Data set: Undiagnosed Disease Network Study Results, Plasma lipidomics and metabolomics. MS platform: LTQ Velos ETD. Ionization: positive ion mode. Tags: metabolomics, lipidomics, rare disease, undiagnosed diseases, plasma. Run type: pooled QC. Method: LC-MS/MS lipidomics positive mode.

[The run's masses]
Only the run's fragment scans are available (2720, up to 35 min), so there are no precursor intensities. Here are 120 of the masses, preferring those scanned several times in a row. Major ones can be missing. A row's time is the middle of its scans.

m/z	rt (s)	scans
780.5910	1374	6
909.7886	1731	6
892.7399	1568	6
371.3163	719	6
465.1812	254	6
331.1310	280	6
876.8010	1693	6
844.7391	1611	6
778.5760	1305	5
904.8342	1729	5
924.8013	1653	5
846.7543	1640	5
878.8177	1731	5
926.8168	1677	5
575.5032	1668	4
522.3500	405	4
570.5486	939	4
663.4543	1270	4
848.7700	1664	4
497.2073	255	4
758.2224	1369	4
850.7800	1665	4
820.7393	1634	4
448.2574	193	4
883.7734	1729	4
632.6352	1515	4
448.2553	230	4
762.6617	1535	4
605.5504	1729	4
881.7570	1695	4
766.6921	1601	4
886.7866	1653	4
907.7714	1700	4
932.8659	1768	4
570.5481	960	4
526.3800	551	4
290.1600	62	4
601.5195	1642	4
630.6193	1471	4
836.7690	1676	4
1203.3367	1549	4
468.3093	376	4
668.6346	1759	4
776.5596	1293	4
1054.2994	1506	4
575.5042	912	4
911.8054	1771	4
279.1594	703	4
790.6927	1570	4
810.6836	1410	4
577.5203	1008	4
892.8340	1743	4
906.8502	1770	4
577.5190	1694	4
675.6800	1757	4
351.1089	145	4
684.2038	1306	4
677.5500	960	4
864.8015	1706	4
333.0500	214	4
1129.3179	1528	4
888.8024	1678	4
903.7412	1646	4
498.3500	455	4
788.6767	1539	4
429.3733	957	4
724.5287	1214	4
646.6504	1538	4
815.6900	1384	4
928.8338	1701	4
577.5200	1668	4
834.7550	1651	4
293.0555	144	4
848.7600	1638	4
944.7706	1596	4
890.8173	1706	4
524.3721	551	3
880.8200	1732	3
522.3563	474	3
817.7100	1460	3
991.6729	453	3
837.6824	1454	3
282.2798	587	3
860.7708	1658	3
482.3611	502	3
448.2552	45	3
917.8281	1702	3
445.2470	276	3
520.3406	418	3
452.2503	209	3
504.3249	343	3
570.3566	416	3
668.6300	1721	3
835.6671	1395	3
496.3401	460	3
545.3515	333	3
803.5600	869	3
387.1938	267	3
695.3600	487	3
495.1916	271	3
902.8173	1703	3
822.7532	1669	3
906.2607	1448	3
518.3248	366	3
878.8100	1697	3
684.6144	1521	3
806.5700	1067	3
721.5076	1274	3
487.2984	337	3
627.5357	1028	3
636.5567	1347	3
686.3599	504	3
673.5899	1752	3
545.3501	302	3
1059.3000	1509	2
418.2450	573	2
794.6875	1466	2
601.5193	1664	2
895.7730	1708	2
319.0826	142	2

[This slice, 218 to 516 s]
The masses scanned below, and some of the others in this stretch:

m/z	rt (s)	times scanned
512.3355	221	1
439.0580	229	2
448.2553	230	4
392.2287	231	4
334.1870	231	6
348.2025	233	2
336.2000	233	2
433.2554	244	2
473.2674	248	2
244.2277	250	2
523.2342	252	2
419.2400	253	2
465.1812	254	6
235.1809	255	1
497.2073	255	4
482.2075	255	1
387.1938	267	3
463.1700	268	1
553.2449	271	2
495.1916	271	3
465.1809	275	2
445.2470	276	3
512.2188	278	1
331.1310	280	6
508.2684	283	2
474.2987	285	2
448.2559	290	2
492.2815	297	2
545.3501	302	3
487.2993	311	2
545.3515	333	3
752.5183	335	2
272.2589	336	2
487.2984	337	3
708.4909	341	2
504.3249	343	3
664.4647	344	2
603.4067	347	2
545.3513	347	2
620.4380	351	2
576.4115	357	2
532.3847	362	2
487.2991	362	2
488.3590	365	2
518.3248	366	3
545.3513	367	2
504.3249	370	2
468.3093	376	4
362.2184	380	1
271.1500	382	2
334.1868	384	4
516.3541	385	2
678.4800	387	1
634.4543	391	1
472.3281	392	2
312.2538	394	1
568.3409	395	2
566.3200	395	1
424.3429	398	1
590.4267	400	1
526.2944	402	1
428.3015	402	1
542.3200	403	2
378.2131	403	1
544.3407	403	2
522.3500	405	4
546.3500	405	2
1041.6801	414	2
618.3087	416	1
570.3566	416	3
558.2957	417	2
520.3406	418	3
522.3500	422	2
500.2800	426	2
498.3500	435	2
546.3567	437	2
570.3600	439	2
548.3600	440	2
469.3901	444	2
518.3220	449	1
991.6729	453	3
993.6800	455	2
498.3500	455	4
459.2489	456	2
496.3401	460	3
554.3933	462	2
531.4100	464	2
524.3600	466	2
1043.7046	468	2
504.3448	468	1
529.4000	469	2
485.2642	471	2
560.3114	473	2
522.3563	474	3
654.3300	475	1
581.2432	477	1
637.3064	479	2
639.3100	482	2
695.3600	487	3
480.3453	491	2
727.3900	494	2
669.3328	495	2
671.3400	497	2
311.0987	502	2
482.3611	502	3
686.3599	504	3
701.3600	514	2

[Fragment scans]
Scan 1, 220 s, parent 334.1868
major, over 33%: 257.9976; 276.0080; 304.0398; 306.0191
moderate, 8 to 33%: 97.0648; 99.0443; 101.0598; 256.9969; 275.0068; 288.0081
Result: Ion formula C15H28NO7+; adduct and structure open. This scan alone may not settle the call. Much of the strong signal is not assigned to this ion.

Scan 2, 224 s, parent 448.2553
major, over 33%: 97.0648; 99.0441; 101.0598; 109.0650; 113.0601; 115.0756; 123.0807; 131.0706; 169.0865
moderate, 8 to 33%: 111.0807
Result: Tentative composition C21H38NO9+.
Fragment ions:
  169.0865 C9H13O3+
  131.0706 C6H11O3+
  123.0807 C8H11O+
  115.0756 C6H11O2+
  113.0601 C6H9O2+
  111.0807 C7H11O+
  109.0650 C7H9O+
  101.0598 C5H9O2+
  99.0441 C5H7O2+
  97.0648 C6H9O+

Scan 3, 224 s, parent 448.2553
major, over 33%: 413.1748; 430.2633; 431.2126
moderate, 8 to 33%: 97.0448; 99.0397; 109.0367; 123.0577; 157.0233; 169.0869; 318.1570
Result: Small ions: 169.0869 C9H13O3+.

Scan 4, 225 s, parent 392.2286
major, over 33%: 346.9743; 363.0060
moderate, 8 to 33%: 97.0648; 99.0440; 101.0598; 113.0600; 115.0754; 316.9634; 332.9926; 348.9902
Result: Small ions: 113.0600 C6H9O2+, 101.0598 C5H9O2+.

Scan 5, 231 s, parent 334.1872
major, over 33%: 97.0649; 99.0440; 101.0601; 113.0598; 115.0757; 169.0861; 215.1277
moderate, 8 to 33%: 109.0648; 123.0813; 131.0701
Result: Ion C15H28NO7+, likely [M+NH4]+ of C15H24O7; structure open. This scan alone may not settle the call.
Fragment ions:
  215.1277 C11H19O4+
  169.0861 C9H13O3+
  131.0701 C6H11O3+
  123.0813 C8H11O+
  115.0757 C6H11O2+
  113.0598 C6H9O2+
  109.0648 C7H9O+
  101.0601 C5H9O2+
  99.0440 C5H7O2+
  97.0649 C6H9O+

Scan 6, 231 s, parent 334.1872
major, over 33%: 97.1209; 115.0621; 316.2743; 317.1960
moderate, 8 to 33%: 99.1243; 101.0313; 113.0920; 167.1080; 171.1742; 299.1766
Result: Tentative composition C15H28NO7+. This scan alone may not settle the call. Much of the strong signal is not assigned to this ion.

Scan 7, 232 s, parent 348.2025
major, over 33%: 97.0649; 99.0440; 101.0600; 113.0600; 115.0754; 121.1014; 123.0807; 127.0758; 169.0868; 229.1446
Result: Ion C16H30NO7+, likely [M+NH4]+ of C16H26O7; structure open.
Fragment ions:
  229.1446 C12H21O4+
  169.0868 C9H13O3+
  127.0758 C7H11O2+
  123.0807 C8H11O+
  121.1014 C9H13+
  115.0754 C6H11O2+
  113.0600 C6H9O2+
  101.0600 C5H9O2+
  99.0440 C5H7O2+
  97.0649 C6H9O+

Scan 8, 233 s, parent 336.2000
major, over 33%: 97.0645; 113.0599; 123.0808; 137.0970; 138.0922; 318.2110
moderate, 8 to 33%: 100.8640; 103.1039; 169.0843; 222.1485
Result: Small ions: 138.0922 C8H12NO+, 137.0970 C9H13O+, 123.0808 C8H11O+, 113.0599 C6H9O2+.

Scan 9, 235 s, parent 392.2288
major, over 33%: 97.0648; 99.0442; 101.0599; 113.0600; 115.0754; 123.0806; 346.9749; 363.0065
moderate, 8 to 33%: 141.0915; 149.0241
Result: Tentative composition C18H34NO8+. This scan alone may not settle the call.
Fragment ions:
  149.0241 C8H5O3+
  141.0915 C8H13O2+
  123.0806 C8H11O+
  115.0754 C6H11O2+
  113.0600 C6H9O2+
  101.0599 C5H9O2+
  99.0442 C5H7O2+
  97.0648 C6H9O+

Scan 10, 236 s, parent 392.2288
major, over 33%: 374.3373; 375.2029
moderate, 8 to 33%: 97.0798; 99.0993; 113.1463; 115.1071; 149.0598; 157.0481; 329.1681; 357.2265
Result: Tentative composition C18H34NO8+. This scan alone may not settle the call. Much of the strong signal is not assigned to this ion.

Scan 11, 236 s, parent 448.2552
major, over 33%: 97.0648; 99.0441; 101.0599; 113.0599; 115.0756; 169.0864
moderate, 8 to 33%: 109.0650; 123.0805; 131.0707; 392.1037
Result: Tentative composition C21H38NO9+.
Fragment ions:
  169.0864 C9H13O3+
  131.0707 C6H11O3+
  123.0805 C8H11O+
  115.0756 C6H11O2+
  113.0599 C6H9O2+
  109.0650 C7H9O+
  101.0599 C5H9O2+
  99.0441 C5H7O2+
  97.0648 C6H9O+

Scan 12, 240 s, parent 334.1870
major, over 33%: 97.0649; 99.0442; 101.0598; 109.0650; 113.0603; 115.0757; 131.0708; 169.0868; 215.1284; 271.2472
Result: Ion formula C15H28NO7+; adduct and structure open. This scan alone may not settle the call.
Fragment ions:
  215.1284 C11H19O4+
  169.0868 C9H13O3+
  131.0708 C6H11O3+
  115.0757 C6H11O2+
  113.0603 C6H9O2+
  109.0650 C7H9O+
  101.0598 C5H9O2+
  99.0442 C5H7O2+
  97.0649 C6H9O+

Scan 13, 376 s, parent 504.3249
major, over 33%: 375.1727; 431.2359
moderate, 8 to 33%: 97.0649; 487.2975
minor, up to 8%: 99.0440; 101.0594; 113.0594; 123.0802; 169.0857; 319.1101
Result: Tentative composition C29H47NO4P+.
Structure candidates for C29H43O4P [M+NH4]+, most likely first:
  CC(C)(C)c1cc2c(c(C(C)(C)C)c1)OP(=O)(O)Oc1c(cc(C(C)(C)C)cc1C(C)(C)C)C2: 47%
  not listed: 53%
Fragment ions:
  487.2975 C29H44O4P+ (NH3 lost)
  431.2359 C25H36O4P+ (C4H11N lost)
  375.1727 C21H28O4P+
  319.1101 C17H20O4P+
  123.0802 C8H11O+
  97.0649 C6H9O+

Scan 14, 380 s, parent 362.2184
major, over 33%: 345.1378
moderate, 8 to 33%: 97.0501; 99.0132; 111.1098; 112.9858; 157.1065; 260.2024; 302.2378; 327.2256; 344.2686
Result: Tentative composition C17H32NO7+. This scan alone may not settle the call.

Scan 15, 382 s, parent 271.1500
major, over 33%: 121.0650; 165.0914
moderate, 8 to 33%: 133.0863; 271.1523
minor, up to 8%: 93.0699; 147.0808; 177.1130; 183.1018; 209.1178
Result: Small ions: 133.0863 C6H13O3+, 93.0699 C7H9+. Possible markers: 133.0863 (polyethylene glycol unit).

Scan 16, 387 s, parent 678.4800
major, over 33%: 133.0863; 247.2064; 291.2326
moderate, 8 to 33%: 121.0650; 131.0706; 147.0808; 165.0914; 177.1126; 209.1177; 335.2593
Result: [M+NH4]+ of C35H64O11; a weak lead is CCCCCCCCCc1ccc(OCCOCCOCCOCCOCCOCCOCCOCCOCCOCCO)cc1 or something close to it. Class: Phenol ethers.
Structure candidates for C35H64O11 [M+NH4]+, most likely first:
  CCCCCCCCCc1ccc(OCCOCCOCCOCCOCCOCCOCCOCCOCCOCCO)cc1: 34%
  CC(C)CC(C)CC(C)c1ccc(OCCOCCOCCOCCOCCOCCOCCOCCOCCOCCO)cc1: 6%
  CCC(C)CCC(CC)c1ccc(OCCOCCOCCOCCOCCOCCOCCOCCOCCOCCO)cc1: 6%
  CCCCCCC(C)(C)c1ccc(OCCOCCOCCOCCOCCOCCOCCOCCOCCOCCO)cc1: 4%
  CC(C)CCCCCCc1ccc(OCCOCCOCCOCCOCCOCCOCCOCCOCCOCCO)cc1: 3%
  not listed: 47%
Fragment ions:
  335.2593 C21H35O3+
  291.2326 C19H31O2+
  247.2064 C17H27O+
  209.1177 C12H17O3+
  177.1126 C8H17O4+
  165.0914 C10H13O2+
  147.0808 C10H11O+
  133.0863 C6H13O3+
  131.0706 C6H11O3+
  121.0650 C8H9O+

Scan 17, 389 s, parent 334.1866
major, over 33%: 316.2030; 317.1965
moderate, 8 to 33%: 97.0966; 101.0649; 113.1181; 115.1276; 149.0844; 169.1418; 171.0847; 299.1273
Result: Ion formula C15H28NO7+; adduct and structure open. This scan alone may not settle the call. Much of the strong signal is not assigned to this ion.

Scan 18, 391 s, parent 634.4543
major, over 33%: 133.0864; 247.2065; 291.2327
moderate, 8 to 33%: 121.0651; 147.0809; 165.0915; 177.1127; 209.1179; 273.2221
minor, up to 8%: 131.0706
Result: [M+NH4]+ of C33H60O10; best candidate, uncertain: Nonoxynol-9, CCCCCCCCCc1ccc(OCCOCCOCCOCCOCCOCCOCCOCCOCCO)cc1. Class: Phenol ethers.
Structure candidates for C33H60O10 [M+NH4]+, most likely first:
  Nonoxynol-9, CCCCCCCCCc1ccc(OCCOCCOCCOCCOCCOCCOCCOCCOCCO)cc1: 52%
  CCC(C)CCC(CC)c1ccc(OCCOCCOCCOCCOCCOCCOCCOCCOCCO)cc1: 7%
  CCC(C)CC(C)(CC)c1ccc(OCCOCCOCCOCCOCCOCCOCCOCCOCCO)cc1: 6%
  CCCCCCC(C)(C)c1ccc(OCCOCCOCCOCCOCCOCCOCCOCCOCCO)cc1: 5%
  not listed: 30%
Fragment ions:
  291.2327 C19H31O2+
  273.2221 C19H29O+
  247.2065 C17H27O+
  209.1179 C12H17O3+
  177.1127 C8H17O4+
  165.0915 C10H13O2+
  147.0809 C10H11O+
  133.0864 C6H13O3+
  131.0706 C6H11O3+
  121.0651 C8H9O+

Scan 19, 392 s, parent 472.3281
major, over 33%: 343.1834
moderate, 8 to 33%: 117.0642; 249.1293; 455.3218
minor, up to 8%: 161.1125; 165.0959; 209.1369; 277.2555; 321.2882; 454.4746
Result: Ion formula C25H46NO7+; adduct and structure open. This scan alone may not settle the call. Much of the strong signal is not assigned to this ion.

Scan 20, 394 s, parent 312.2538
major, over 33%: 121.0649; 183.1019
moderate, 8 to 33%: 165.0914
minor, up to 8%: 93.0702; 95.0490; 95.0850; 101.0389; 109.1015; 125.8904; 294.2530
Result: [M+NH4]+ of C18H30O3, probably NP-40, CC(C)(C)CC(C)(C)c1ccc(OCCOCCO)cc1.
Structure candidates for C18H30O3 [M+NH4]+, most likely first:
  NP-40, CC(C)(C)CC(C)(C)c1ccc(OCCOCCO)cc1: 75%
  not listed: 25%
Fragment ions:
  183.1019 C10H15O3+ (*c1ccc(OCCOCCO)cc1)
  165.0914 C10H13O2+
  121.0649 C8H9O+
  109.1015 C8H13+
  95.0490 C6H7O+

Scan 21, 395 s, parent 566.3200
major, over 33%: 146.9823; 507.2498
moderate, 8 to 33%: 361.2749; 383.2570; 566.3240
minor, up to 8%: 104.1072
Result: Likely the lipid LPC 20:4 (C28H50NO7P, [M+Na]+).
Fragment ions:
  566.3240 C28H50NNaO7P+ (precursor)
  507.2498 C25H41NaO7P+ (C3H9N lost)
  361.2749 C23H37O3+
  146.9823 C2H5NaO4P+

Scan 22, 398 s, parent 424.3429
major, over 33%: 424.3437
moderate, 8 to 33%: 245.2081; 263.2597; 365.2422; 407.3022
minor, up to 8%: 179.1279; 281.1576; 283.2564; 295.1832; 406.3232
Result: Tentative composition C25H46NO4+. This scan alone may not settle the call.

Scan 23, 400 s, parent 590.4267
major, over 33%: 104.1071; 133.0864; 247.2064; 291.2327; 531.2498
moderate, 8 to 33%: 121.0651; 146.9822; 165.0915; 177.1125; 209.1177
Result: Ion formula C31H60NO9+; adduct and structure open. Class: Phenol ethers.
Fragment ions:
  291.2327 C19H31O2+
  247.2064 C17H27O+
  209.1177 C12H17O3+
  165.0915 C10H13O2+
  121.0651 C8H9O+

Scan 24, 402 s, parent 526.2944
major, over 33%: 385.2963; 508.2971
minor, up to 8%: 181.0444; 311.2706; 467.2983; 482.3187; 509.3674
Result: Tentative composition C27H45NO7P+. This scan alone may not settle the call.

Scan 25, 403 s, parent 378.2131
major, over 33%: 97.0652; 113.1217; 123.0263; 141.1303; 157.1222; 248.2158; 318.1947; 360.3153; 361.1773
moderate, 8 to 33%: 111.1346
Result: Small ions: 97.0652 C6H9O+.

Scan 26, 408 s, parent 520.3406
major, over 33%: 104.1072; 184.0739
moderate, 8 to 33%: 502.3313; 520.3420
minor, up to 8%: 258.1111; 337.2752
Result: LPC 18:2, C26H50NO7P, [M+H]+; lysophosphatidylcholine by its class-specific fragments.
Fragment ions:
  520.3420 C26H51NO7P+ (precursor)
  502.3313 C26H49NO6P+ (H2O lost)
  184.0739 C5H15NO4P+
  104.1072 C5H14NO+

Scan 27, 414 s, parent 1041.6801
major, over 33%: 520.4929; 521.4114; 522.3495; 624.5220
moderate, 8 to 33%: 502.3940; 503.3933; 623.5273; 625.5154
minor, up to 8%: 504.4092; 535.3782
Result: Tentative composition C52H101N2O14P2+. The selected precursor is its M+2 isotope peak.

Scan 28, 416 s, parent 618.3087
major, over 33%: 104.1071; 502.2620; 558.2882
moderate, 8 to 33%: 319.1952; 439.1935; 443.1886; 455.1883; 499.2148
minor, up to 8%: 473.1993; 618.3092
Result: Precursor loses C2H4O2 to 558.2882. Small ions: 104.1071 C5H14NO+. Possible markers: 104.1071 (choline).

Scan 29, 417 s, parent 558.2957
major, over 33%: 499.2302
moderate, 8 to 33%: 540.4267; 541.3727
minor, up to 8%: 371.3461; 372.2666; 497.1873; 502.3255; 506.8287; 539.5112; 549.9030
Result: Elutes with scan 26, and the two masses fit one molecule, C26H50NO7P, as [M+H]+ there and [M+K]+ here. That would make the ion C26H50KNO7P+.

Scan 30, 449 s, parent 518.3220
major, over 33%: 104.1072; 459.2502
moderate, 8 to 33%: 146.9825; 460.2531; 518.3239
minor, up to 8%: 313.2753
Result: Likely the lipid LPC 16:0 (C24H50NO7P, [M+Na]+).
Fragment ions:
  518.3239 C24H50NNaO7P+ (precursor)
  459.2502 C21H41NaO7P+ (C3H9N lost)
  313.2753 C19H37O3+
  146.9825 C2H5NaO4P+
  104.1072 C5H14NO+

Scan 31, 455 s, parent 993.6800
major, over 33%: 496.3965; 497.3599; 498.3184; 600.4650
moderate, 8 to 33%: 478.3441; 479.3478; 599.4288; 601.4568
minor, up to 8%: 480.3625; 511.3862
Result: Tentative composition C48H101N2O14P2+. The selected precursor is its M+2 isotope peak.

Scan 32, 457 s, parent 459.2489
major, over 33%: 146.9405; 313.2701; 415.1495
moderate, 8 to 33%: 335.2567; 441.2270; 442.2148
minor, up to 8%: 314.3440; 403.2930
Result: Tentative composition C21H41NaO7P+. This scan alone may not settle the call.

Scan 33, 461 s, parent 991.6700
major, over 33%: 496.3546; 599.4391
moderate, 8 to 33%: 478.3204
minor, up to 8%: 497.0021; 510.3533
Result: Elutes with scan 30, and together they fit one molecule, C24H50NO7P, as [M+Na]+ there and [2M+H]+ here. The ion is then C48H101N2O14P2+.
Fragment ions:
  496.3546 C28H51NO4P+
  478.3204 C24H50NO4P2+

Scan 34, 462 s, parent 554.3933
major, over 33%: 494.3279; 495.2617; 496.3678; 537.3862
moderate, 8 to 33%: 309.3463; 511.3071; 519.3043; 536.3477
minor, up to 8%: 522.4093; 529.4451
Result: Tentative composition C26H57N3O7P+. This scan alone may not settle the call.

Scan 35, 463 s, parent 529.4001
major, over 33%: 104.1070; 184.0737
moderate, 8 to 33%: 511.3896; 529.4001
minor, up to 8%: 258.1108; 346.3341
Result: Precursor loses H2O to 511.3896. Small ions: 104.1070 C5H14NO+. Possible markers: 104.1070 (choline). Tentative formulas, best first: C25H58N2O7P+ 0.21.

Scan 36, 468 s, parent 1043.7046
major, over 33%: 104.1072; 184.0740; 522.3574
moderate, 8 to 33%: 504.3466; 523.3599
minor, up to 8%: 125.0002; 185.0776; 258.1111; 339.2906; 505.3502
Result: Ion formula C52H105N2O14P2+; adduct and structure open. Class: Glycerophospholipids.
Fragment ions:
  184.0740 C5H15NO4P+
  104.1072 C5H14NO+

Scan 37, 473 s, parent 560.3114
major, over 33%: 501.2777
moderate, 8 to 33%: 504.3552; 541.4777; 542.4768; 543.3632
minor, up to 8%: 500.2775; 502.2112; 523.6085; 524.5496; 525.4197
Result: Ion formula C26H52KNO7P+; adduct and structure open. This scan alone may not settle the call.

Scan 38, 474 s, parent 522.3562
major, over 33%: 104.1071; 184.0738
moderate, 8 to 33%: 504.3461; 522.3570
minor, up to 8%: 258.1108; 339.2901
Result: lysophosphatidylcholine; LPC 18:1; C26H52NO7P; [M+H]+.
Fragment ions:
  522.3570 C26H53NO7P+ (precursor)
  504.3461 C26H51NO6P+ (H2O lost)
  184.0738 C5H15NO4P+
  104.1071 C5H14NO+

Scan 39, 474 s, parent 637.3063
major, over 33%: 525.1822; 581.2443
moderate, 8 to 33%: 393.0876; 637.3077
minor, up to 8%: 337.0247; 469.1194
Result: Tentative composition C33H51O8P2+. Another ion of the same compound would help confirm this.
Fragment ions:
  637.3077 C33H51O8P2+ (precursor)
  581.2443 C29H43O8P2+ (C4H8 lost)
  525.1822 C25H35O8P2+
  469.1194 C21H27O8P2+
  393.0876 C15H23O8P2+
  337.0247 C11H15O8P2+

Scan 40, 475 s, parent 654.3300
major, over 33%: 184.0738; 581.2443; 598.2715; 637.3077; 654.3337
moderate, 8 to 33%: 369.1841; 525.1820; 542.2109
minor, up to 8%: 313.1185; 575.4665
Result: Tentative composition C33H54NO8P2+.
Fragment ions:
  654.3337 C33H54NO8P2+ (precursor)
  637.3077 C33H51O8P2+ (NH3 lost)
  598.2715 C29H46NO8P2+ (C4H8 lost)
  581.2443 C29H43O8P2+ (C4H11N lost)
  525.1820 C25H35O8P2+
  369.1841 C19H30O5P+
  184.0738 C5H15NO4P+

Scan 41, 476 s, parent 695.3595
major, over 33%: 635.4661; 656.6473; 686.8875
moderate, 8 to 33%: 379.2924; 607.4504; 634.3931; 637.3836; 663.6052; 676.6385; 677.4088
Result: Tentative composition C35H57N2O8P2+. Another ion of the same compound would help confirm this. Much of the strong signal is not assigned to this ion.

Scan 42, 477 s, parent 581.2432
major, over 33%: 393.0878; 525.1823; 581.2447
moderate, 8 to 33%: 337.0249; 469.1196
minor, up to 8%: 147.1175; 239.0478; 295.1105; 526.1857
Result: Precursor loses C4H8 to 525.1823. Small ions: 147.1175 C11H15+. Tentative formulas, best first: C23H42NaO15+ 0.09.

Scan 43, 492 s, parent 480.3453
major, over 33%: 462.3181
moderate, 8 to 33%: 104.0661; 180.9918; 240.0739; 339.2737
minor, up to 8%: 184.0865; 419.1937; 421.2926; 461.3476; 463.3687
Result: Ion formula C24H51NO6P+; adduct and structure open. This scan alone may not settle the call.

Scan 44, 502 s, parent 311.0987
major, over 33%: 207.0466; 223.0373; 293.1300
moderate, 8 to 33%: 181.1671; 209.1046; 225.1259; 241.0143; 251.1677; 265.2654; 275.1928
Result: Likely siloxane background ion. This scan alone may not settle the call.

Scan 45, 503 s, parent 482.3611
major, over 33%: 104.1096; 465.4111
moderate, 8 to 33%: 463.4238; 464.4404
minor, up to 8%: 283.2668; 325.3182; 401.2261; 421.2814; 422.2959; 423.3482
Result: Ion formula C24H53NO6P+; adduct and structure open. This scan alone may not settle the call. Much of the strong signal is not assigned to this ion.

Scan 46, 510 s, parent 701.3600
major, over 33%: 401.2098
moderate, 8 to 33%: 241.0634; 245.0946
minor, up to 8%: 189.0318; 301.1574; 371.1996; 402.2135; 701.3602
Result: Tentative composition C35H59O10P2+.
Fragment ions:
  701.3602 C35H59O10P2+ (precursor)
  401.2098 C20H34O6P+
  245.0946 C11H18O4P+
  241.0634 C11H14O4P+
  189.0318 C7H10O4P+

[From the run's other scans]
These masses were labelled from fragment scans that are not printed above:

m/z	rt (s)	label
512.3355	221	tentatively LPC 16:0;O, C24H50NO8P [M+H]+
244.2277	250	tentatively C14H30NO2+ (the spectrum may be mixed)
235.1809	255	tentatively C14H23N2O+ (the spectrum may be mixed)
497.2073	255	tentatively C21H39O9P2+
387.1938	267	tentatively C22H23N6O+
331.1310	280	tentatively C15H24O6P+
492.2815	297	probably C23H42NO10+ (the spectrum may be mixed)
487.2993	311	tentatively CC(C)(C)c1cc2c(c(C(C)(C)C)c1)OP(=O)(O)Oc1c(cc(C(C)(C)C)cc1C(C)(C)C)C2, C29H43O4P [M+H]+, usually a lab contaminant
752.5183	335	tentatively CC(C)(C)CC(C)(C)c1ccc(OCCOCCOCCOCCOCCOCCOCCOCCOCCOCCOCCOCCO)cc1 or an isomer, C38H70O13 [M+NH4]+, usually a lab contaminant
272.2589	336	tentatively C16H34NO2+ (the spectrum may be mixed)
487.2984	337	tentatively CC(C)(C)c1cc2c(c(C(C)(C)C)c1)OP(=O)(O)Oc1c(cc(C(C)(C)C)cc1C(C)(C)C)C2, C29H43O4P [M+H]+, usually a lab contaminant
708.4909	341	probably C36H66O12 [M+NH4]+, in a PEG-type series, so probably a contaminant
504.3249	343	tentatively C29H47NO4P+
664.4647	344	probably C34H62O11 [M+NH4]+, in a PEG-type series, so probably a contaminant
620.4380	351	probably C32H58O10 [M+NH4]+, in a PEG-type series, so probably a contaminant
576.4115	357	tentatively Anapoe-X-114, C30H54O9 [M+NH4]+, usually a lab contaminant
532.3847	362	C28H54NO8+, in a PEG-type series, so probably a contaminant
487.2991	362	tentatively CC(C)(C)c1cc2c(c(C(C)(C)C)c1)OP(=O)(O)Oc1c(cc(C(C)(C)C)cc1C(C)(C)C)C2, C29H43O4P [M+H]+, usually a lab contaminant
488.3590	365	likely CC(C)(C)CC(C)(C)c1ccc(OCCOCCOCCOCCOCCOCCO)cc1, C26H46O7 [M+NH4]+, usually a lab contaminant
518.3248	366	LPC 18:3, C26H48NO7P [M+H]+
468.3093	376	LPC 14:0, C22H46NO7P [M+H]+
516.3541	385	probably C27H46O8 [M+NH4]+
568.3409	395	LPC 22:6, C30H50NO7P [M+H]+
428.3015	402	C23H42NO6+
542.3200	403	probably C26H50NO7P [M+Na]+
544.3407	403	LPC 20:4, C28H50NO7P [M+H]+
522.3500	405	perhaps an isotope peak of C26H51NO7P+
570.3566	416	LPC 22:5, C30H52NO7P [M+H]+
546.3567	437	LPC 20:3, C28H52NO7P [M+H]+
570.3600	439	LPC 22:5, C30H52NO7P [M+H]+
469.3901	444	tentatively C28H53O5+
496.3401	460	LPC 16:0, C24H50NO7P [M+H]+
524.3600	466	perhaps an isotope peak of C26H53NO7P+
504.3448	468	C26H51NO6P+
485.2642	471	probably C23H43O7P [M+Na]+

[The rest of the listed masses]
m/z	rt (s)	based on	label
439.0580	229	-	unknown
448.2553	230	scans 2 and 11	tentatively C21H38NO9+
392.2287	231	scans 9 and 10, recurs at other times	tentatively C18H34NO8+ (perhaps background, or a peak's tail)
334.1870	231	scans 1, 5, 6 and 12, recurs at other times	probably C15H24O7 [M+NH4]+ (perhaps background, or a peak's tail)
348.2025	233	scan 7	probably C16H26O7 [M+NH4]+
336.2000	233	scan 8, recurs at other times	unknown (perhaps background, or a peak's tail)
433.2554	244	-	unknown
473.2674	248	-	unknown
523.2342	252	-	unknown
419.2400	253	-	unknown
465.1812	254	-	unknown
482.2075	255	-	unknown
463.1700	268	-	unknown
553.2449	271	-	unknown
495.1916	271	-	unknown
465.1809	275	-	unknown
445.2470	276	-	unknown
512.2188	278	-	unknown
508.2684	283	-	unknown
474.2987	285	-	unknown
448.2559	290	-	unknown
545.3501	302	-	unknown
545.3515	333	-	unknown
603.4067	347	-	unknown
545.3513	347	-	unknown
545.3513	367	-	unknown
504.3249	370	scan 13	tentatively C29H47NO4P+
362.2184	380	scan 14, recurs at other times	tentatively C17H32NO7+ (perhaps background, or a peak's tail)
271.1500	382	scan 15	unknown
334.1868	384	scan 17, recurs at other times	probably C15H28NO7+ (the spectrum may be mixed) (perhaps background, or a peak's tail)
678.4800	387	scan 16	tentatively CCCCCCCCCc1ccc(OCCOCCOCCOCCOCCOCCOCCOCCOCCOCCO)cc1 or an isomer, C35H64O11 [M+NH4]+, usually a lab contaminant
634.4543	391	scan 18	tentatively Nonoxynol-9, C33H60O10 [M+NH4]+, usually a lab contaminant
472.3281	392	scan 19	probably C25H46NO7+ (the spectrum may be mixed)
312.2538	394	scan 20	likely NP-40, C18H30O3 [M+NH4]+, usually a lab contaminant
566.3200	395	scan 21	likely LPC 20:4, C28H50NO7P [M+Na]+
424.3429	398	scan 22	tentatively C25H46NO4+
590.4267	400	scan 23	C31H60NO9+
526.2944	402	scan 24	tentatively C27H45NO7P+
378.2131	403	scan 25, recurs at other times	unknown (perhaps background, or a peak's tail)
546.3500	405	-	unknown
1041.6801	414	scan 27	perhaps an isotope peak of C52H101N2O14P2+
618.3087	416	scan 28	unknown
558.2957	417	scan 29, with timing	probably [M+K]+ of the molecule that gives 520.3406 (LPC 18:2)
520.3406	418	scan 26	LPC 18:2, C26H50NO7P [M+H]+
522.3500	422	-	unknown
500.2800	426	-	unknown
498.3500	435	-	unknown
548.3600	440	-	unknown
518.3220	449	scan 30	likely LPC 16:0, C24H50NO7P [M+Na]+
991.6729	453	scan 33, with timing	probably [2M+H]+ of the molecule that gives 518.3220 (likely LPC 16:0)
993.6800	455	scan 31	perhaps an isotope peak of C48H101N2O14P2+
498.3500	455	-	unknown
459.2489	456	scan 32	tentatively C21H41NaO7P+
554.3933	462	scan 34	tentatively C26H57N3O7P+
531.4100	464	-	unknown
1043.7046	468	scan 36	C52H105N2O14P2+
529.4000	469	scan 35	unknown
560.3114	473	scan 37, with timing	probably [M+K]+ of the molecule that gives 522.3563 (LPC 18:1)
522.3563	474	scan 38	LPC 18:1, C26H52NO7P [M+H]+
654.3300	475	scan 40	tentatively C33H54NO8P2+
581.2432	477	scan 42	unknown
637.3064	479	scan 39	tentatively C33H51O8P2+
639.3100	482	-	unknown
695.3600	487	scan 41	tentatively C35H57N2O8P2+ (the spectrum may be mixed)
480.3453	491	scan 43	probably C24H51NO6P+
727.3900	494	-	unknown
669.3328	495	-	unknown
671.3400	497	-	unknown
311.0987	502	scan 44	probably a siloxane background ion
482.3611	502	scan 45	probably C24H53NO6P+ (the spectrum may be mixed)
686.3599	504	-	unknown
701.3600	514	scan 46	tentatively C35H59O10P2+

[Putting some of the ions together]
- At 418 s, 2 masses probably come from one molecule, LPC 18:2 (C26H50NO7P): 520.3406 [M+H]+ and 558.2957 [M+K]+.
- At 449 s, 2 masses probably come from one molecule, likely LPC 16:0 (C24H50NO7P): 518.3220 [M+Na]+ and 991.6729 [2M+H]+.
- At 474 s, 2 masses probably come from one molecule, LPC 18:1 (C26H52NO7P): 522.3563 [M+H]+ and 560.3114 [M+K]+.